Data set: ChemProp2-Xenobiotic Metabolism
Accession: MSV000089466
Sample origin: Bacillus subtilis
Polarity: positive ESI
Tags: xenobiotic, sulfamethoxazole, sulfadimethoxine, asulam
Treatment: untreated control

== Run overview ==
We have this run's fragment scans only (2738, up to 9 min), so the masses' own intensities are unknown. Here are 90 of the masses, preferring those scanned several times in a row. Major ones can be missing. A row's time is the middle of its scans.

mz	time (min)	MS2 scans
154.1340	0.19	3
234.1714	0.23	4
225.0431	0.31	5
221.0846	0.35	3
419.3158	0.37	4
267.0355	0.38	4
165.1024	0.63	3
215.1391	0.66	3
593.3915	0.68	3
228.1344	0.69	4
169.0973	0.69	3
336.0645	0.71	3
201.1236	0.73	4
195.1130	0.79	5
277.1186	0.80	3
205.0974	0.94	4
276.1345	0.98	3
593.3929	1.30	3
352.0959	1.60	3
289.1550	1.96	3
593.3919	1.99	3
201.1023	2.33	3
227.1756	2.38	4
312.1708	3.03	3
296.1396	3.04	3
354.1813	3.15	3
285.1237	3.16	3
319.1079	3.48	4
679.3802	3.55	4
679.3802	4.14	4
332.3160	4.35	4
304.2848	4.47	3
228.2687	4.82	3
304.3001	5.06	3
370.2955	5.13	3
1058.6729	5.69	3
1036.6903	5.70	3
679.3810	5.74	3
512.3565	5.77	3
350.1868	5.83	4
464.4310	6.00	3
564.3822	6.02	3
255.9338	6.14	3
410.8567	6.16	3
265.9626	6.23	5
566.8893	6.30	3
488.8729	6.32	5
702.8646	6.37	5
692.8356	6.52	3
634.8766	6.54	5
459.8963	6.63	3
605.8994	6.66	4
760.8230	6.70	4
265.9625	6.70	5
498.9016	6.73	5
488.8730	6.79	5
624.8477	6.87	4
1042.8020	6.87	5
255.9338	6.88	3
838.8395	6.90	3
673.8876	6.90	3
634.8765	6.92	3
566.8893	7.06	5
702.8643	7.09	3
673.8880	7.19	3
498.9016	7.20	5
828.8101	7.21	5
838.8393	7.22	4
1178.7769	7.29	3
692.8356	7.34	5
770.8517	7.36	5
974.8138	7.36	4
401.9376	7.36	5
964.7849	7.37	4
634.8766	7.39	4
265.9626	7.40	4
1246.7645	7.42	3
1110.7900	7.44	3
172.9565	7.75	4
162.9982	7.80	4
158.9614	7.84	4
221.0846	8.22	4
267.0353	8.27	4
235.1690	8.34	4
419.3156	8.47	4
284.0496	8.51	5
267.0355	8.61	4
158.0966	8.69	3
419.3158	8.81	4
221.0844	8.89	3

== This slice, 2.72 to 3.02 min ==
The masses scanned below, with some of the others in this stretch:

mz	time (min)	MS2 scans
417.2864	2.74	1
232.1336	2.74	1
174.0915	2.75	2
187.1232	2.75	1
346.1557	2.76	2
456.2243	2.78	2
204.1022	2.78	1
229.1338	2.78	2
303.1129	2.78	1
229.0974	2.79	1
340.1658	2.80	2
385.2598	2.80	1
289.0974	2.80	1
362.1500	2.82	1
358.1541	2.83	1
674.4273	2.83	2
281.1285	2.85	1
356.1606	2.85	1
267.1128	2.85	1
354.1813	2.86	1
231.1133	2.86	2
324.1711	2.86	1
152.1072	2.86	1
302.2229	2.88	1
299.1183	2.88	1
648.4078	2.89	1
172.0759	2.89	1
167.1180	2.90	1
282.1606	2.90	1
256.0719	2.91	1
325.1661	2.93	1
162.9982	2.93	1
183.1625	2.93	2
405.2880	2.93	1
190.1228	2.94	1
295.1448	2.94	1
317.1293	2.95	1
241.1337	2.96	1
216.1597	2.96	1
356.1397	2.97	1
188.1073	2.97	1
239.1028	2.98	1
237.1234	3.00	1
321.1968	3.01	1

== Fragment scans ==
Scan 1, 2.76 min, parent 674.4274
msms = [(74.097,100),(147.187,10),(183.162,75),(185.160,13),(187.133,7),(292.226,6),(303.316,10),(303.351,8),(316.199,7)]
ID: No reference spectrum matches. Formula candidates: C38H60NO9+, score 0.23. By mass alone: 74.097 C4H12N+.

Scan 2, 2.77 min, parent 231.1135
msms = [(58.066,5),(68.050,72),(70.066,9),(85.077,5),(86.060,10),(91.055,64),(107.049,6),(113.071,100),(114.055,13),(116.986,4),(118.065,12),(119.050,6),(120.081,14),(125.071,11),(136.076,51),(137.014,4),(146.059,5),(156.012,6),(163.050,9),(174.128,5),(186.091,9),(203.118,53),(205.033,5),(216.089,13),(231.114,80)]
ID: Ion formula probably C13H15N2O2+.
Peak formulas, by exact mass: m/z 58.066 C3H8N+; m/z 68.050 C4H6N+; m/z 70.066 C4H8N+; m/z 85.077 C4H9N2+; m/z 86.060 C4H8NO+; m/z 91.055 C7H7+; m/z 107.049 C7H7O+; m/z 113.071 C5H9N2O+; m/z 114.055 C5H8NO2+; m/z 118.065 C8H8N+; m/z 119.050 C8H7O+; m/z 120.081 C8H10N+; m/z 125.071 C6H9N2O+; m/z 136.076 C8H10NO+; m/z 163.050 C8H7N2O2+; m/z 186.091 C12H12NO+; m/z 203.118 C12H15N2O+; m/z 216.089 C12H12N2O2+•; m/z 231.114 precursor

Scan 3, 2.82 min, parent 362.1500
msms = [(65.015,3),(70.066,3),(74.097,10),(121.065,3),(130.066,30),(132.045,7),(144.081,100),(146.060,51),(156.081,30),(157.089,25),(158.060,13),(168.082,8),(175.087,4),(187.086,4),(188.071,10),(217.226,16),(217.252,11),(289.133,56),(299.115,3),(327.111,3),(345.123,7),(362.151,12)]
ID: Ion C21H20N3O3+, likely [M+H]+ of C21H19N3O3; structure open.
Peak formulas, by exact mass: m/z 130.066 C9H8N+; m/z 132.045 C8H6NO+; m/z 144.081 C10H10N+; m/z 146.060 C9H8NO+; m/z 156.081 C11H10N+; m/z 157.089 C11H11N+•; m/z 158.060 C10H8NO+; m/z 188.071 C11H10NO2+; m/z 289.133 C19H17N2O+; m/z 362.151 precursor
Candidates for C21H19N3O3 [M+H]+, with the chance of each: Indole-3-acetyl-L-tryptophan, O=C(Cc1c[nH]c2ccccc12)NC(Cc1c[nH]c2ccccc12)C(=O)O (12%); O=C(O)C1Cc2c([nH]c3ccccc23)C(Cc2c[nH]c3ccc(O)cc23)N1 (in silico) (8%); O=C(O)C1Cc2c([nH]c3ccccc23)C(Cc2c(O)[nH]c3ccccc23)N1 (in silico) (3%); something else (77%)

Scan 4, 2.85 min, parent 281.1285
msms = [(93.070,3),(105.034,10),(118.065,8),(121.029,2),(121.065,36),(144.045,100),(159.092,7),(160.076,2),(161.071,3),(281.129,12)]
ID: Ion C17H17N2O2+, likely [M+H]+ of C17H16N2O2; structure open.
Peak formulas, by exact mass: m/z 105.034 C7H5O+; m/z 118.065 C8H8N+; m/z 121.065 C8H9O+; m/z 144.045 C9H6NO+; m/z 159.092 C10H11N2+; m/z 281.129 precursor
Candidates for C17H16N2O2 [M+H]+, with the chance of each: N-[2-(4-hydroxyphenyl)ethyl]-1H-indole-2-carboxamide, O=C(NCCc1ccc(O)cc1)c1cc2ccccc2[nH]1 (42%); N-[2-(4-hydroxyphenyl)ethyl]-1H-indole-3-carboxamide, O=C(NCCc1ccc(O)cc1)c1c[nH]c2ccccc12 (4%); something else (54%)

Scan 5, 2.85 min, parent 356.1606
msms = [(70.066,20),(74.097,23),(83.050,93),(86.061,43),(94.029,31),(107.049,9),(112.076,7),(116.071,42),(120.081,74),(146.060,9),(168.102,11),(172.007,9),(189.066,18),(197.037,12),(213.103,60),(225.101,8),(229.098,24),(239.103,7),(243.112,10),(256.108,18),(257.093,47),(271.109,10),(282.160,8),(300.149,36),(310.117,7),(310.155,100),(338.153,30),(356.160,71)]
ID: The ion is C19H22N3O4+.
Peak formulas, by exact mass: m/z 70.066 C4H8N+; m/z 74.097 C4H12N+; m/z 83.050 C5H7O+; m/z 86.061 C4H8NO+; m/z 94.029 C5H4NO+; m/z 107.049 C7H7O+; m/z 112.076 C6H10NO+; m/z 116.071 C5H10NO2+; m/z 120.081 C8H10N+; m/z 146.060 C9H8NO+; m/z 168.102 C9H14NO2+; m/z 189.066 C10H9N2O2+; m/z 213.103 C13H13N2O+; m/z 229.098 C13H13N2O2+; m/z 239.103 C11H15N2O4+; m/z 256.108 C14H14N3O2+; m/z 257.093 C14H13N2O3+; m/z 271.109 C15H15N2O3+; m/z 282.160 C17H20N3O+; m/z 310.155 C18H20N3O2+; m/z 356.160 precursor

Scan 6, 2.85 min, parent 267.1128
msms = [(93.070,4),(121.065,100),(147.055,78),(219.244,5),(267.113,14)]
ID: Ion C16H15N2O2+, likely [M+H]+ of C16H14N2O2; structure open.
Peak formulas, by exact mass: m/z 93.070 C7H9+; m/z 121.065 C8H9O+; m/z 147.055 C8H7N2O+; m/z 267.113 precursor
Candidates for C16H14N2O2 [M+H]+, with the chance of each: O=c1c2ccccc2ncn1CCc1ccc(O)cc1 (in silico) (14%); 3-[2-(4-hydroxyphenyl)ethylimino]-1H-indol-2-one, O=C1Nc2ccccc2C1=NCCc1ccc(O)cc1 (6%); 4-(2-quinazolin-4-yloxyethyl)phenol, Oc1ccc(CCOc2ncnc3ccccc23)cc1 (4%); something else (76%)

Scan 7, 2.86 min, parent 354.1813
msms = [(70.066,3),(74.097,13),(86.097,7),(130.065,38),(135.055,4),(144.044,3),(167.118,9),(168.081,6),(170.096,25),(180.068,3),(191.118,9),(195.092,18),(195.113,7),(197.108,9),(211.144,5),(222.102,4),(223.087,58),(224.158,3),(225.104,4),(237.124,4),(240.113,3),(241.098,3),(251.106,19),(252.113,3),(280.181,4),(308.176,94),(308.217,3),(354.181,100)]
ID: The ion is C20H24N3O3+. Likely class: Carboxylic acids and derivatives.
Peak formulas, by exact mass: m/z 74.097 C4H12N+; m/z 86.097 C5H12N+; m/z 130.065 C9H8N+; m/z 167.118 C9H15N2O+; m/z 168.081 C12H10N+; m/z 170.096 C12H12N+; m/z 191.118 C11H15N2O+; m/z 195.092 C13H11N2+; m/z 195.113 C10H15N2O2+; m/z 197.108 C13H13N2+; m/z 211.144 C11H19N2O2+; m/z 223.087 C14H11N2O+; m/z 225.104 C14H13N2O+; m/z 237.124 C12H17N2O3+; m/z 251.106 C15H13N3O+•; m/z 280.181 C18H22N3+; m/z 308.176 C19H22N3O+; m/z 354.181 precursor

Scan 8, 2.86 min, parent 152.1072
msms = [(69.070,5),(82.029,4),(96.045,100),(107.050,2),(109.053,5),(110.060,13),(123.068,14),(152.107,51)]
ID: The ion is C9H14NO+.
Peak formulas, by exact mass: m/z 69.070 C5H9+; m/z 96.045 C5H6NO+; m/z 110.060 C6H8NO+; m/z 123.068 C7H9NO+•; m/z 152.107 precursor

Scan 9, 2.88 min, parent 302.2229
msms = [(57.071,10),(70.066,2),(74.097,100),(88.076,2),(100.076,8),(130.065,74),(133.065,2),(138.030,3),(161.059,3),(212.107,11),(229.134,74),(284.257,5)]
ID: Formula C18H27N3O ([M+H]+), rings plus double bonds: 7. No structure assigned.
Peak formulas, by exact mass: m/z 57.071 C4H9+; m/z 74.097 C4H12N+; m/z 100.076 C5H10NO+; m/z 130.065 C9H8N+; m/z 229.134 C14H17N2O+

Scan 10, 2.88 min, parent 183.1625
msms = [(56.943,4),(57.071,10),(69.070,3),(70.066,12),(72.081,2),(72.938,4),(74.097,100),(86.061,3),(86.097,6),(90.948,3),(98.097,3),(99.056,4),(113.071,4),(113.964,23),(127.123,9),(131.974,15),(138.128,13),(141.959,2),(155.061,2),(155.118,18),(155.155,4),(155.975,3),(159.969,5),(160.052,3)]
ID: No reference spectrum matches. No confident formula. By mass alone: 138.128 C9H16N+, 127.123 C7H15N2+, 86.097 C5H12N+, 74.097 C4H12N+, 70.066 C4H8N+.

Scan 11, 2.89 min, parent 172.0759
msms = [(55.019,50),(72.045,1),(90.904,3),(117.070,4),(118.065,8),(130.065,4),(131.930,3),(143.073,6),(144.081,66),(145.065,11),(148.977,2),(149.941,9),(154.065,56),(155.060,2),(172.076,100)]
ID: The ion is C11H10NO+.
Peak formulas, by exact mass: m/z 55.019 C3H3O+; m/z 117.070 C9H9+; m/z 118.065 C8H8N+; m/z 130.065 C9H8N+; m/z 144.081 C10H10N+; m/z 145.065 C10H9O+; m/z 154.065 C11H8N+; m/z 172.076 precursor

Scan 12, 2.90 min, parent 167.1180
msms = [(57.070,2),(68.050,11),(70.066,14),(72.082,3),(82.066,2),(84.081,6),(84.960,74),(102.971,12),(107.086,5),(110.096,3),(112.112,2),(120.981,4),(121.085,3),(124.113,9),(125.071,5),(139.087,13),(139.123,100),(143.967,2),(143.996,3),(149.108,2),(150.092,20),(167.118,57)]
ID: Ion formula probably C9H15N2O+.
Peak formulas, by exact mass: m/z 68.050 C4H6N+; m/z 70.066 C4H8N+; m/z 84.081 C5H10N+; m/z 107.086 C8H11+; m/z 124.113 C8H14N+; m/z 125.071 C6H9N2O+; m/z 139.087 C7H11N2O+; m/z 139.123 C8H15N2+; m/z 150.092 C9H12NO+; m/z 167.118 precursor

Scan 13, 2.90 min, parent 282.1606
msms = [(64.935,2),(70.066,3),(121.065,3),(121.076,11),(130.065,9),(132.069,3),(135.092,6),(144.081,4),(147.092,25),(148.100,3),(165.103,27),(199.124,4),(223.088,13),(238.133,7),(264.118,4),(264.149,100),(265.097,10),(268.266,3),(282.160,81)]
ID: Ion C17H20N3O+, likely [M+H]+ of C17H19N3O; structure open.
Peak formulas, by exact mass: m/z 121.076 C7H9N2+; m/z 130.065 C9H8N+; m/z 135.092 C8H11N2+; m/z 147.092 C9H11N2+; m/z 165.103 C9H13N2O+; m/z 223.088 C14H11N2O+; m/z 264.149 C17H18N3+; m/z 282.160 precursor

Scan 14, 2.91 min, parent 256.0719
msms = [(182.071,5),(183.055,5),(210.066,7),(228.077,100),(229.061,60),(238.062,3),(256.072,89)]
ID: Ion C13H10N3O3+, likely [M+H]+ of C13H9N3O3; structure open.
Peak formulas, by exact mass: m/z 182.071 C11H8N3+; m/z 183.055 C11H7N2O+; m/z 210.066 C12H8N3O+; m/z 228.077 C12H10N3O2+; m/z 229.061 C12H9N2O3+; m/z 256.072 precursor
Candidates for C13H9N3O3 [M+H]+, with the chance of each: 1-carbamoyl-9H-pyrido[3,4-b]indole-3-carboxylic acid, NC(=O)c1nc(C(=O)O)cc2c1[nH]c1ccccc12 (48%); something else (52%)

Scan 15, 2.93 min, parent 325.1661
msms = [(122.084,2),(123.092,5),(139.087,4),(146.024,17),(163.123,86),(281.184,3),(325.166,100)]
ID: The ion is C18H21N4O2+.
Peak formulas, by exact mass: m/z 123.092 C7H11N2+; m/z 139.087 C7H11N2O+; m/z 163.123 C10H15N2+; m/z 325.166 precursor

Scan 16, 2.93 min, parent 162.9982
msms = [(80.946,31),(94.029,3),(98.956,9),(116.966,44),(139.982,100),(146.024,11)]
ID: Likely inorganic or metal-containing ion.

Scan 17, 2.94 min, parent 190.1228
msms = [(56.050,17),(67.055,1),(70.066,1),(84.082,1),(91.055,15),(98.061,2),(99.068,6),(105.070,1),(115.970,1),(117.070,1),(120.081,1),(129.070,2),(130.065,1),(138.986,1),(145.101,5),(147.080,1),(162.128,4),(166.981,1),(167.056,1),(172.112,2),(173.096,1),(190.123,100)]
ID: The ion is C12H16NO+.
Peak formulas, by exact mass: m/z 56.050 C3H6N+; m/z 67.055 C5H7+; m/z 70.066 C4H8N+; m/z 91.055 C7H7+; m/z 98.061 C5H8NO+; m/z 117.070 C9H9+; m/z 120.081 C8H10N+; m/z 129.070 C10H9+; m/z 145.101 C11H13+; m/z 147.080 C10H11O+; m/z 162.128 C11H16N+; m/z 172.112 C12H14N+; m/z 173.096 C12H13O+; m/z 190.123 precursor

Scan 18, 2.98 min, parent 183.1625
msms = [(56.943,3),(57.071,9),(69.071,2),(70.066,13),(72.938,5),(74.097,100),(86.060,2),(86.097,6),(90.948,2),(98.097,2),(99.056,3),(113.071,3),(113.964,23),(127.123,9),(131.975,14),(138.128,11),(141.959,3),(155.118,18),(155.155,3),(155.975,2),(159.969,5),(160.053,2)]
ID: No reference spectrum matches. No confident formula. By mass alone: 138.128 C9H16N+, 127.123 C7H15N2+, 86.097 C5H12N+, 74.097 C4H12N+.

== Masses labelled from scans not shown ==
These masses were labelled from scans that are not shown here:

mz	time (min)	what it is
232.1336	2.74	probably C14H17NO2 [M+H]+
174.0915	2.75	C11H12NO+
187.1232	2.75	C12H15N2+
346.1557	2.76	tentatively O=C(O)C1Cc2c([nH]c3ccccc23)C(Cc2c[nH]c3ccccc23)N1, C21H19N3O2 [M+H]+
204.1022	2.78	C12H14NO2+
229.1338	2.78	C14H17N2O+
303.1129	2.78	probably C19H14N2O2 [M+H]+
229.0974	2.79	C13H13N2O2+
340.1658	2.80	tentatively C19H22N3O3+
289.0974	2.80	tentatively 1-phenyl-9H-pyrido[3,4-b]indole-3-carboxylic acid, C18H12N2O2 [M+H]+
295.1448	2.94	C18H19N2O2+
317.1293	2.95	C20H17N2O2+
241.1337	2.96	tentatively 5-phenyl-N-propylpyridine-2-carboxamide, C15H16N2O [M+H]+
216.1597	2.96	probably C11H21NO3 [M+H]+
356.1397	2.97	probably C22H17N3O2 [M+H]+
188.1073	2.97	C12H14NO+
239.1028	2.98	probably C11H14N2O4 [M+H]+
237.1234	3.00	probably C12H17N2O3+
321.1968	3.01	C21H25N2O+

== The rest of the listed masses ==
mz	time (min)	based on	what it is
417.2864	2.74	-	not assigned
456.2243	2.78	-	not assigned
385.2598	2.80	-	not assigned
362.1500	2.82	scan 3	probably C21H19N3O3 [M+H]+
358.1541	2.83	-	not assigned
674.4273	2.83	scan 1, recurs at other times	not assigned (perhaps background, or a peak's tail)
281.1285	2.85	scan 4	probably C17H16N2O2 [M+H]+
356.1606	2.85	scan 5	C19H22N3O4+
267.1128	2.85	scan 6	probably C16H14N2O2 [M+H]+
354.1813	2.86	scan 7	C20H24N3O3+
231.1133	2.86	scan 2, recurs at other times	tentatively C13H15N2O2+ (perhaps background, or a peak's tail)
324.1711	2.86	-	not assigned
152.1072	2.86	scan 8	C9H14NO+
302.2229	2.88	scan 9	probably C18H27N3O [M+H]+
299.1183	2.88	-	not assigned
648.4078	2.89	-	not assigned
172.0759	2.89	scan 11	C11H10NO+
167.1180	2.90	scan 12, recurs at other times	tentatively C9H15N2O+ (perhaps background, or a peak's tail)
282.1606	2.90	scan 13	probably C17H19N3O [M+H]+
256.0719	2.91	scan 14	probably C13H9N3O3 [M+H]+
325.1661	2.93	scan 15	C18H21N4O2+
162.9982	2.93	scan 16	probably an inorganic or metal-containing ion
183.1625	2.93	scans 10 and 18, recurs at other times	not assigned (perhaps background, or a peak's tail)
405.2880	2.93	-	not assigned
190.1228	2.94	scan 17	C12H16NO+